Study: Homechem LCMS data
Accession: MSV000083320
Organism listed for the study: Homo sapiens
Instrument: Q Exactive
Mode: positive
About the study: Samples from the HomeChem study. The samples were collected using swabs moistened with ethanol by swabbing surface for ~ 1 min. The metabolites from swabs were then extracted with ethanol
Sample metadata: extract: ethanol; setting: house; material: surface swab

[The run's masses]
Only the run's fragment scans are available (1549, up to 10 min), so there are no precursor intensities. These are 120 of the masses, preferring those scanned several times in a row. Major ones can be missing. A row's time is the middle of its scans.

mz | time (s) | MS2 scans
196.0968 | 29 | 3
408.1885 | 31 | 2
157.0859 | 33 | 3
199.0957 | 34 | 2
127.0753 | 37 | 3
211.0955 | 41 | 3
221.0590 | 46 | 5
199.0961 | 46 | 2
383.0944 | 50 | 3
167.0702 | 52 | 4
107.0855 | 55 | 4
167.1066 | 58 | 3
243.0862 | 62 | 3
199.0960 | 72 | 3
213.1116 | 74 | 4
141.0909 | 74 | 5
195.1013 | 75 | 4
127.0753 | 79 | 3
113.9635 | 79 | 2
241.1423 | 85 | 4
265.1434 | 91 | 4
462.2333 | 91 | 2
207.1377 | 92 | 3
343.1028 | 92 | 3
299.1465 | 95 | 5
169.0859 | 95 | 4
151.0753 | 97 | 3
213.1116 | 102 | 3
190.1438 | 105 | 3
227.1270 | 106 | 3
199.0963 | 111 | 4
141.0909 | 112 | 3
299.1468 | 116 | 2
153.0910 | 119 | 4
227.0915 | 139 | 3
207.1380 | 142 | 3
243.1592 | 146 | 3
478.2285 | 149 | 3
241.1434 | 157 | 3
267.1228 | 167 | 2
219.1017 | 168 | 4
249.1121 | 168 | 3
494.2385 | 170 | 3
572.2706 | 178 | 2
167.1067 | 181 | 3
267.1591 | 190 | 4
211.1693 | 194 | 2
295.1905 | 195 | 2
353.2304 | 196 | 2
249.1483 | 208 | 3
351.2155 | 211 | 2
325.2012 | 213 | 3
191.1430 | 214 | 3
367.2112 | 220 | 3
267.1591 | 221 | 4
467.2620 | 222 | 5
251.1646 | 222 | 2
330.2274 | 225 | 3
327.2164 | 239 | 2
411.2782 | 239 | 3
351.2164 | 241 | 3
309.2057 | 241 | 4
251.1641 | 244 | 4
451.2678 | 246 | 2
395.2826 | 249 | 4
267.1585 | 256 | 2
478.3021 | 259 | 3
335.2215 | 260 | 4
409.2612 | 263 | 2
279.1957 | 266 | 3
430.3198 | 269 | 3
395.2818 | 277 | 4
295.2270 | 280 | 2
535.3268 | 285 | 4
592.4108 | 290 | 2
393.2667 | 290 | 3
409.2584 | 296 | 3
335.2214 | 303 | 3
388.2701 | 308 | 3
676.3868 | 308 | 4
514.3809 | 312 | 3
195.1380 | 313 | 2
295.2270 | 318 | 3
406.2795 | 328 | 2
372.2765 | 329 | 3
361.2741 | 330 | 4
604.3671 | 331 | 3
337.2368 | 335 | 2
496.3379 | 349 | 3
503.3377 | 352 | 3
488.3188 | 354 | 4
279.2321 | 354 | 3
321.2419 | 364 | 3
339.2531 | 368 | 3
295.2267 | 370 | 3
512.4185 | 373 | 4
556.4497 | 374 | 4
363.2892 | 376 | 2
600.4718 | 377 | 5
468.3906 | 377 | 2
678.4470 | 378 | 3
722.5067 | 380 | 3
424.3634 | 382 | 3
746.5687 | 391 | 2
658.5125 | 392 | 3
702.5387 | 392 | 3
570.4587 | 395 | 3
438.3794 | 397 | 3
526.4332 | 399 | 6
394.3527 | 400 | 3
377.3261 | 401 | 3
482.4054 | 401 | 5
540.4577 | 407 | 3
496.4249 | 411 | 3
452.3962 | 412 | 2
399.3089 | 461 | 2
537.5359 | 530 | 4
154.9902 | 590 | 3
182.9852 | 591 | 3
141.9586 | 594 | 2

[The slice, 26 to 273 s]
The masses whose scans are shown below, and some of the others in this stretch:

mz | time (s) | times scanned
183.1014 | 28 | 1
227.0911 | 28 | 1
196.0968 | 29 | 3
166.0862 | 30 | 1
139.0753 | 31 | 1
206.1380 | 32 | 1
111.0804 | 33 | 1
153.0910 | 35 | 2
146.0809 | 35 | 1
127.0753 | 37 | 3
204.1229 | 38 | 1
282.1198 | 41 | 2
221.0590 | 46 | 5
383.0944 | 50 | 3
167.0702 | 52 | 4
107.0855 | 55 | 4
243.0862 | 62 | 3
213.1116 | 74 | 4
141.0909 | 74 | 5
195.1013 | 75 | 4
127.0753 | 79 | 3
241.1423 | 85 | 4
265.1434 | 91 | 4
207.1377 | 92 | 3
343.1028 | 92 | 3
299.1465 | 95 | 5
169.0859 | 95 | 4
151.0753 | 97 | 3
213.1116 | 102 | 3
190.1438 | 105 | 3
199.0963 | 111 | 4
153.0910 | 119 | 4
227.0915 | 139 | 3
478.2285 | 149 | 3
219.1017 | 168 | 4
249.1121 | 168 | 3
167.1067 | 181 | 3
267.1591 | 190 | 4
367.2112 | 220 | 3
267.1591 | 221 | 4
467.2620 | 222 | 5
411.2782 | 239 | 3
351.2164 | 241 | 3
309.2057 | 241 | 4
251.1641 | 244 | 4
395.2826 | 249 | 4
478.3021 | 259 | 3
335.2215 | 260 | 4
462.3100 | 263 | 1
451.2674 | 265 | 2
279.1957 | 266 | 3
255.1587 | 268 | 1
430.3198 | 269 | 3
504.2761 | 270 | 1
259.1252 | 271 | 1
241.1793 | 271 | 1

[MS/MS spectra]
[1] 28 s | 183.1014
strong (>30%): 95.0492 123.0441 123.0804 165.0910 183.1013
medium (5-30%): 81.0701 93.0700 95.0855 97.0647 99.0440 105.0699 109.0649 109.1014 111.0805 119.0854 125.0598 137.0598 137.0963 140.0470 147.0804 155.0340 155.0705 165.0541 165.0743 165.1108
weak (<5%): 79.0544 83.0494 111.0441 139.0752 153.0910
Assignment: The ion is C10H15O3+.
Annotated peaks:
m/z 79.0544 C6H7+
m/z 81.0701 C6H9+
m/z 83.0494 C5H7O+
m/z 93.0700 C7H9+ loss of C3H6O3
m/z 95.0492 C6H7O+ loss of C4H8O2
m/z 95.0855 C7H11+ loss of C3H4O3
m/z 97.0647 C6H9O+ loss of C4H6O2
m/z 99.0440 C5H7O2+ loss of C5H8O
m/z 105.0699 C8H9+ loss of C2H6O3
m/z 109.0649 C7H9O+ loss of C3H6O2
m/z 109.1014 C8H13+ loss of C2H2O3
m/z 111.0441 C6H7O2+ loss of C4H8O
m/z 111.0805 C7H11O+ loss of C3H4O2
m/z 119.0854 C9H11+ loss of CH2O2 + H2O
m/z 123.0441 C7H7O2+ loss of C3H8O
m/z 125.0598 C7H9O2+ loss of C3H6O
m/z 137.0598 C8H9O2+ loss of C2H6O
m/z 137.0963 C9H13O+ loss of CH2O2
m/z 139.0752 C8H11O2+ loss of C2H4O
m/z 140.0470 C7H8O3+•
m/z 147.0804 C10H11O+ loss of 2 H2O
m/z 153.0910 C9H13O2+ loss of CH2O
m/z 155.0705 C8H11O3+ loss of C2H4
m/z 165.0910 C10H13O2+ loss of H2O
m/z 183.1013 C10H15O3+ precursor

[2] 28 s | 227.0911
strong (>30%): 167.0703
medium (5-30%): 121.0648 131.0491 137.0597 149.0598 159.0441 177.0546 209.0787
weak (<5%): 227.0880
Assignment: C11H15O5+; most likely C11H14O5 as [M+H]+. No structure assigned.
Annotated peaks:
m/z 121.0648 C8H9O+
m/z 131.0491 C9H7O+
m/z 137.0597 C8H9O2+ loss of C3H6O3
m/z 149.0598 C9H9O2+ loss of C2H6O3
m/z 159.0441 C10H7O2+
m/z 167.0703 C9H11O3+ loss of C2H4O2
m/z 177.0546 C10H9O3+

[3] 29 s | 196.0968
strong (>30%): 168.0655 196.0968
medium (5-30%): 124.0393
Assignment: C10H14NO3+; most likely C10H14NO3 as [M]+. No structure assigned.
Ranked candidates for C10H14NO3 [M]+:
CCOC(=O)c1ccc[n+](CCO)c1 (in silico) 0.17
CCOC(=O)c1cc[n+](CCO)cc1 (in silico) 0.04
none of these 0.79
Annotated peaks:
m/z 124.0393 C6H6NO2+ loss of C4H8O
m/z 168.0655 C8H10NO3+ loss of C2H4
m/z 196.0968 C10H14NO3+ precursor

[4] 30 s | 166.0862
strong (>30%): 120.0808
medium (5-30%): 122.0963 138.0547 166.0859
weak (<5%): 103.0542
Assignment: The ion is C9H12NO2+.
Annotated peaks:
m/z 103.0542 C8H7+ loss of CH5NO2
m/z 120.0808 C8H10N+ loss of CH2O2
m/z 122.0963 C8H12N+ loss of CO2
m/z 138.0547 C7H8NO2+ loss of C2H4
m/z 166.0859 C9H12NO2+ precursor

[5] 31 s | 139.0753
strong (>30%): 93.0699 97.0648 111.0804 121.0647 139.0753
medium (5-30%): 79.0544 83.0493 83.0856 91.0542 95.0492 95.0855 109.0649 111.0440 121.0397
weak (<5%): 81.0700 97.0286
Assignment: The ion is C8H11O2+.
Annotated peaks:
m/z 79.0544 C6H7+ loss of C2H4O2
m/z 81.0700 C6H9+ loss of C2H2O2
m/z 83.0493 C5H7O+ loss of C3H4O
m/z 83.0856 C6H11+ loss of C2O2
m/z 91.0542 C7H7+ loss of CH4O2
m/z 93.0699 C7H9+ loss of CH2O2
m/z 95.0492 C6H7O+ loss of C2H4O
m/z 95.0855 C7H11+ loss of CO2
m/z 97.0286 C5H5O2+ loss of C3H6
m/z 97.0648 C6H9O+ loss of C2H2O
m/z 109.0649 C7H9O+ loss of CH2O
m/z 111.0440 C6H7O2+ loss of C2H4
m/z 111.0804 C7H11O+ loss of CO
m/z 121.0647 C8H9O+ loss of H2O
m/z 139.0753 C8H11O2+ precursor

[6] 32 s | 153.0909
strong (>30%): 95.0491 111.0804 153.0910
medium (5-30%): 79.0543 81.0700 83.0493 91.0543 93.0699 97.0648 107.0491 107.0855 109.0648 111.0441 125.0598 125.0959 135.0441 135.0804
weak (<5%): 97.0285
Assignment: The ion is C9H13O2+.
Annotated peaks:
m/z 79.0543 C6H7+ loss of C3H6O2
m/z 81.0700 C6H9+ loss of C3H4O2
m/z 83.0493 C5H7O+ loss of C4H6O
m/z 91.0543 C7H7+ loss of C2H6O2
m/z 93.0699 C7H9+ loss of C2H4O2
m/z 95.0491 C6H7O+ loss of C3H6O
m/z 97.0285 C5H5O2+ loss of C4H8
m/z 97.0648 C6H9O+ loss of C3H4O
m/z 107.0491 C7H7O+ loss of C2H6O
m/z 107.0855 C8H11+ loss of CH2O2
m/z 109.0648 C7H9O+ loss of C2H4O
m/z 111.0441 C6H7O2+ loss of C3H6
m/z 111.0804 C7H11O+ loss of C2H2O
m/z 125.0598 C7H9O2+ loss of C2H4
m/z 153.0910 C9H13O2+ precursor

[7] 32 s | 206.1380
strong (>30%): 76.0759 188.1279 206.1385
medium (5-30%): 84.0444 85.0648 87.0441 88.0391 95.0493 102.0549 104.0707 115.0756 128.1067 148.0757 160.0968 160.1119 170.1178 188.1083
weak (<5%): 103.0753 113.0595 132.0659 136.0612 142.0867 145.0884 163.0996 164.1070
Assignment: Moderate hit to Dexpanthenol, OCC(C)(C)C(O)C(=O)NCCCO; C9H19NO4 as [M+H]+. The formula is firmer than the structure. Belongs to Lipids and lipid-like molecules > Fatty Acyls.
Annotated peaks:
m/z 76.0759 C3H10NO+
m/z 84.0444 C4H6NO+
m/z 85.0648 C5H9O+
m/z 95.0493 C6H7O+
m/z 102.0549 C4H8NO2+
m/z 103.0753 C5H11O2+
m/z 113.0595 C6H9O2+
m/z 170.1178 C9H16NO2+ loss of 2 H2O
m/z 188.1279 C9H18NO3+ loss of H2O
m/z 206.1385 C9H20NO4+ precursor

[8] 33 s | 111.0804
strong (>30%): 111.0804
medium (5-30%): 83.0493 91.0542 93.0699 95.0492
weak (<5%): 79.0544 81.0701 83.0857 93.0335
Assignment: The ion is C7H11O+. Class: Organooxygen compounds.
Annotated peaks:
m/z 79.0544 C6H7+ loss of CH4O
m/z 81.0701 C6H9+ loss of CH2O
m/z 83.0493 C5H7O+ loss of C2H4
m/z 83.0857 C6H11+ loss of CO
m/z 93.0699 C7H9+ loss of H2O
m/z 95.0492 C6H7O+ loss of CH4
m/z 111.0804 C7H11O+ precursor

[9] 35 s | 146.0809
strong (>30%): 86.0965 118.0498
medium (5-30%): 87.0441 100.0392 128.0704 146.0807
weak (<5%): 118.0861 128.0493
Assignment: C6H12NO3+; most likely C6H11NO3 as [M+H]+. No structure assigned.
Annotated peaks:
m/z 87.0441 C4H7O2+ loss of C2H5NO
m/z 100.0392 C4H6NO2+ loss of C2H6O
m/z 118.0498 C4H8NO3+ loss of C2H4
m/z 118.0861 C5H12NO2+ loss of CO
m/z 128.0704 C6H10NO2+ loss of H2O
m/z 146.0807 C6H12NO3+ precursor

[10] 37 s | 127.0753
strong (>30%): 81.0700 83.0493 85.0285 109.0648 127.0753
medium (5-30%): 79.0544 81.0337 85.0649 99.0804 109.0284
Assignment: The ion is C7H11O2+.
Annotated peaks:
m/z 79.0544 C6H7+ loss of CH4O2
m/z 81.0337 C5H5O+ loss of C2H6O
m/z 81.0700 C6H9+ loss of CH2O2
m/z 83.0493 C5H7O+ loss of C2H4O
m/z 85.0285 C4H5O2+ loss of C3H6
m/z 85.0649 C5H9O+ loss of C2H2O
m/z 99.0804 C6H11O+ loss of CO
m/z 109.0648 C7H9O+ loss of H2O
m/z 127.0753 C7H11O2+ precursor

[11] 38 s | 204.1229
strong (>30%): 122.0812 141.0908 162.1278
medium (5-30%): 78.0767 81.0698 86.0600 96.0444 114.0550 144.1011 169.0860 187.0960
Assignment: The ion is C9H18NO4+.
Annotated peaks:
m/z 81.0698 C6H9+
m/z 141.0908 C8H13O2+ loss of CH5NO2
m/z 169.0860 C9H13O3+ loss of H2O + NH3
m/z 187.0960 C9H15O4+ loss of NH3

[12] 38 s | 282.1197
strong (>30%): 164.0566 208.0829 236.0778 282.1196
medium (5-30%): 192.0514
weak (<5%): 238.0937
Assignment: C11H16N5O4+; most likely C11H15N5O4 as [M+H]+. No structure assigned. Class: Imidazopyrimidines.
Annotated peaks:
m/z 164.0566 C6H6N5O+
m/z 192.0514 C7H6N5O2+ loss of C4H10O2
m/z 208.0829 C8H10N5O2+ loss of C3H6O2
m/z 236.0778 C9H10N5O3+ loss of C2H6O
m/z 238.0937 C9H12N5O3+ loss of C2H4O
m/z 282.1196 C11H16N5O4+ precursor

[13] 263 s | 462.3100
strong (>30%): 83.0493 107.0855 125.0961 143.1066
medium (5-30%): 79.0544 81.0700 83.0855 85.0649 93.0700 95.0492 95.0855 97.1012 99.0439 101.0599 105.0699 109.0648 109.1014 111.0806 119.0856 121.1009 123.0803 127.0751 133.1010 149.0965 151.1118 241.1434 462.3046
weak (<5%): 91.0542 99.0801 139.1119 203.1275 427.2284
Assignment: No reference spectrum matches. Formula: undetermined. Fragments with one fitting formula: 151.1118 C10H15O+, 149.0965 C10H13O+, 143.1066 C8H15O2+, 127.0751 C7H11O2+, 119.0856 C9H11+, 111.0806 C7H11O+, 109.1014 C8H13+, 109.0648 C7H9O+, 107.0855 C8H11+, 105.0699 C8H9+, 101.0599 C5H9O2+, 99.0439 C5H7O2+, 97.1012 C7H13+, 95.0855 C7H11+, 95.0492 C6H7O+, 93.0700 C7H9+, 85.0649 C5H9O+, 83.0855 C6H11+, 83.0493 C5H7O+, 81.0700 C6H9+, 79.0544 C6H7+.

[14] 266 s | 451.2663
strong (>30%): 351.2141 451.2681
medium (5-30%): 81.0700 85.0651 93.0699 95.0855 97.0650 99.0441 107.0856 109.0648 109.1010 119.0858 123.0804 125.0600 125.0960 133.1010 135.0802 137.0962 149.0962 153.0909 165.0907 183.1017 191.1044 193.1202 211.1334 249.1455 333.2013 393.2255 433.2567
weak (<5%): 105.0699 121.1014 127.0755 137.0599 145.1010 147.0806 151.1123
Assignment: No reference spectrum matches. Tentative formulas, best first: C23H40NaO7+, score 0.59. The first would be C23H40O7 as [M+Na]+. Assuming C23H40NaO7+: fragment formulas: 433.2567 C23H38NaO6+, 393.2255 C20H34NaO6+, 351.2141 C18H32NaO5+, 249.1455 C13H22NaO3+, 211.1334 C12H19O3+, 193.1202 C10H18NaO2+, 191.1044 C10H16NaO2+, 183.1017 C10H15O3+, 165.0907 C10H13O2+, 153.0909 C9H13O2+, 151.1123 C10H15O+, 149.0962 C10H13O+, 147.0806 C10H11O+, 145.1010 C11H13+, 137.0962 C9H13O+, 137.0599 C8H9O2+, 127.0755 C7H11O2+, 125.0600 C7H9O2+, 119.0858 C9H11+, 109.1010 C8H13+, 109.0648 C7H9O+, 107.0856 C8H11+, 105.0699 C8H9+, 99.0441 C5H7O2+, 97.0650 C6H9O+, 95.0855 C7H11+, 93.0699 C7H9+, 85.0651 C5H9O+, 81.0700 C6H9+. Losses from the precursor: H2O to 433.2567.

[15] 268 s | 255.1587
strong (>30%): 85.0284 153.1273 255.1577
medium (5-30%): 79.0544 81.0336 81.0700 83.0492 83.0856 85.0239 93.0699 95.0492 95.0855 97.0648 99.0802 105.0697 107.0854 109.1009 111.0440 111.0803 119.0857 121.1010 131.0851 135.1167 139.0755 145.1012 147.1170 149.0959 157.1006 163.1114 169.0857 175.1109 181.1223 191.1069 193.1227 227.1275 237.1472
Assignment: The ion is C14H23O4+. This scan alone may not settle the call.
Annotated peaks:
m/z 79.0544 C6H7+
m/z 81.0336 C5H5O+
m/z 81.0700 C6H9+
m/z 83.0492 C5H7O+
m/z 83.0856 C6H11+
m/z 85.0284 C4H5O2+
m/z 93.0699 C7H9+
m/z 95.0492 C6H7O+
m/z 95.0855 C7H11+
m/z 97.0648 C6H9O+
m/z 99.0802 C6H11O+
m/z 105.0697 C8H9+
m/z 107.0854 C8H11+
m/z 109.1009 C8H13+
m/z 111.0440 C6H7O2+
m/z 111.0803 C7H11O+
m/z 119.0857 C9H11+
m/z 131.0851 C10H11+
m/z 135.1167 C10H15+
m/z 139.0755 C8H11O2+
m/z 145.1012 C11H13+
m/z 147.1170 C11H15+
m/z 149.0959 C10H13O+
m/z 153.1273 C10H17O+
m/z 157.1006 C12H13+
m/z 163.1114 C11H15O+ loss of C3H8O3
m/z 169.0857 C9H13O3+ loss of C5H10O
m/z 175.1109 C12H15O+
m/z 181.1223 C11H17O2+ loss of C3H6O2
m/z 191.1069 C12H15O2+
m/z 193.1227 C12H17O2+ loss of C2H6O2
m/z 227.1275 C12H19O4+ loss of C2H4
m/z 255.1577 C14H23O4+ precursor

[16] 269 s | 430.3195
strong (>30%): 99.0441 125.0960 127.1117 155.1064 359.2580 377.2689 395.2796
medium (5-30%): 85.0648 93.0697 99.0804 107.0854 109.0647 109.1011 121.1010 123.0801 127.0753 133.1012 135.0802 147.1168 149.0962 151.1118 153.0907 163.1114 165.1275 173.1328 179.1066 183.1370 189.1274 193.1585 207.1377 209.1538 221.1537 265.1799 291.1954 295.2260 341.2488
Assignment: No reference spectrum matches. Formula: undetermined. Fragments with one fitting formula: 173.1328 C13H17+, 165.1275 C11H17O+, 163.1114 C11H15O+, 155.1064 C9H15O2+, 151.1118 C10H15O+, 149.0962 C10H13O+, 147.1168 C11H15+, 127.1117 C8H15O+, 127.0753 C7H11O2+, 109.1011 C8H13+, 109.0647 C7H9O+, 107.0854 C8H11+, 99.0804 C6H11O+, 99.0441 C5H7O2+, 93.0697 C7H9+, 85.0648 C5H9O+.

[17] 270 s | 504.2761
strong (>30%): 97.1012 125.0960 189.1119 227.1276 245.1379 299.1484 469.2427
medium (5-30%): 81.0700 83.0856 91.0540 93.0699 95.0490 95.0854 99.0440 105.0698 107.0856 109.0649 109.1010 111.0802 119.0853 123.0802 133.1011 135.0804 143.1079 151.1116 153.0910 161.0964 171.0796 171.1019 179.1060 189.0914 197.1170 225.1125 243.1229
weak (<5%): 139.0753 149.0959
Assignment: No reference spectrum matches. Formula: undetermined. Fragments with one fitting formula: 171.1019 C9H15O3+, 151.1116 C10H15O+, 119.0853 C9H11+, 111.0802 C7H11O+, 109.1010 C8H13+, 109.0649 C7H9O+, 107.0856 C8H11+, 105.0698 C8H9+, 99.0440 C5H7O2+, 97.1012 C7H13+, 95.0854 C7H11+, 95.0490 C6H7O+, 93.0699 C7H9+, 91.0540 C7H7+, 83.0856 C6H11+, 81.0700 C6H9+.

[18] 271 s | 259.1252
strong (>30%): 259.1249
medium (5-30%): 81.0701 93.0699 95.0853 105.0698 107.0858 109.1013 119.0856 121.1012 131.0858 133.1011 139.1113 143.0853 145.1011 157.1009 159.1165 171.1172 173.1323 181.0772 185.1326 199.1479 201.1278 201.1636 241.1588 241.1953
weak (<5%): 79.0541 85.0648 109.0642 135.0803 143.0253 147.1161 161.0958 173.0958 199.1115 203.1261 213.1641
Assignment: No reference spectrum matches. Formula: undetermined. Losses from the precursor: C6H6 to 181.0772. Fragments with one fitting formula: 173.1323 C13H17+, 171.1172 C13H15+, 159.1165 C12H15+, 157.1009 C12H13+, 145.1011 C11H13+, 143.0853 C11H11+, 131.0858 C10H11+, 119.0856 C9H11+, 107.0858 C8H11+, 105.0698 C8H9+, 95.0853 C7H11+, 93.0699 C7H9+, 85.0648 C5H9O+, 81.0701 C6H9+, 79.0541 C6H7+.

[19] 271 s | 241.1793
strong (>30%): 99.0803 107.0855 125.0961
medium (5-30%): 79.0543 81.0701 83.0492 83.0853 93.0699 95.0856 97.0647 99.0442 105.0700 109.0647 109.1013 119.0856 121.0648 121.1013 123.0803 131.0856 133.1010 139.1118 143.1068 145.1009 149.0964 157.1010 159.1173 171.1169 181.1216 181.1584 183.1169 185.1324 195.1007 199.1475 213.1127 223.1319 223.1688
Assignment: Ion formula probably C14H25O3+. This scan alone may not settle the call.
Annotated peaks:
m/z 79.0543 C6H7+
m/z 81.0701 C6H9+
m/z 83.0492 C5H7O+
m/z 83.0853 C6H11+
m/z 93.0699 C7H9+
m/z 95.0856 C7H11+
m/z 97.0647 C6H9O+
m/z 99.0442 C5H7O2+
m/z 99.0803 C6H11O+
m/z 105.0700 C8H9+
m/z 107.0855 C8H11+
m/z 109.0647 C7H9O+
m/z 109.1013 C8H13+
m/z 119.0856 C9H11+
m/z 121.0648 C8H9O+
m/z 131.0856 C10H11+
m/z 139.1118 C9H15O+
m/z 143.1068 C8H15O2+ loss of C6H10O
m/z 145.1009 C11H13+
m/z 157.1010 C12H13+
m/z 159.1173 C12H15+
m/z 171.1169 C13H15+
m/z 181.1216 C11H17O2+ loss of C3H8O
m/z 181.1584 C12H21O+ loss of C2H4O2
m/z 223.1688 C14H23O2+ loss of H2O

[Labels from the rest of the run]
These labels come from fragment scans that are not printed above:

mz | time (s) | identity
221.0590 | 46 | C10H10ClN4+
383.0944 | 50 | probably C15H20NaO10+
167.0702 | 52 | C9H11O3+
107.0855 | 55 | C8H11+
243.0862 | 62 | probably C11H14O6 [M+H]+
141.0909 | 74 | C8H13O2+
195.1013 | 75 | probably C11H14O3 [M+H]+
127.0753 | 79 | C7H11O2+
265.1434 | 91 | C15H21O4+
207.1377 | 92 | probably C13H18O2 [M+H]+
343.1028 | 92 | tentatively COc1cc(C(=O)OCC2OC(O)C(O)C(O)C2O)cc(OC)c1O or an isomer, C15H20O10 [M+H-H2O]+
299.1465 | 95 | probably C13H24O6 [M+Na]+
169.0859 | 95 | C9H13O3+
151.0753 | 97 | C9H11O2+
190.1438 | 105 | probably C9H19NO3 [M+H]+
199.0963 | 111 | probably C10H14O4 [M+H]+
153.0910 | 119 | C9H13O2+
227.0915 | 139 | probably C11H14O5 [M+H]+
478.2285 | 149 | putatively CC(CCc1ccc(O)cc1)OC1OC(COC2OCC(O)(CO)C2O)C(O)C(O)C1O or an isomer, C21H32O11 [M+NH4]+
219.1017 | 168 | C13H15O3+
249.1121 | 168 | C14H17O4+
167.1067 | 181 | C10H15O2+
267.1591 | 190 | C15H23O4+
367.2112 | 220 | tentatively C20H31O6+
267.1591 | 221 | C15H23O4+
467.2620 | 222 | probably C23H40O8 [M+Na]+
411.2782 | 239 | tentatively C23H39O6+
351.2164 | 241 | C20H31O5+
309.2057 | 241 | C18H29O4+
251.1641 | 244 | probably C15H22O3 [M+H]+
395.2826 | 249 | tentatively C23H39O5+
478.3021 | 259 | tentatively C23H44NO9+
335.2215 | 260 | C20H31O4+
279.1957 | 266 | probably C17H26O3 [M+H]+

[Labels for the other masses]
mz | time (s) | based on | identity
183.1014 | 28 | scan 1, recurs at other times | C10H15O3+ (perhaps background, or a peak's tail)
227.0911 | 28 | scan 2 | probably C11H14O5 [M+H]+
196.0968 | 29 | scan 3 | probably C10H14NO3 [M]+
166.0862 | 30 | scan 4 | C9H12NO2+
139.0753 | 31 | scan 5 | C8H11O2+
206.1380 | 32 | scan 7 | tentatively Dexpanthenol or an isomer, C9H19NO4 [M+H]+
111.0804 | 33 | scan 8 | C7H11O+
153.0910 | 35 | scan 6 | C9H13O2+
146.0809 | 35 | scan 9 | probably C6H11NO3 [M+H]+
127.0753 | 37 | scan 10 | C7H11O2+
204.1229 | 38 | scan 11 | C9H18NO4+
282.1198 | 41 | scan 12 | probably C11H15N5O4 [M+H]+
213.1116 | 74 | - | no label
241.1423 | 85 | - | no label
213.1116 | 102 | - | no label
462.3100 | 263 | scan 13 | no label
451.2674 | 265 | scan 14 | no label
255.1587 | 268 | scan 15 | probably C14H23O4+
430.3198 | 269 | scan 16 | no label
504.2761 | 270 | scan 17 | no label
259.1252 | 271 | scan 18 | no label
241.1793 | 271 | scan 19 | tentatively C14H25O3+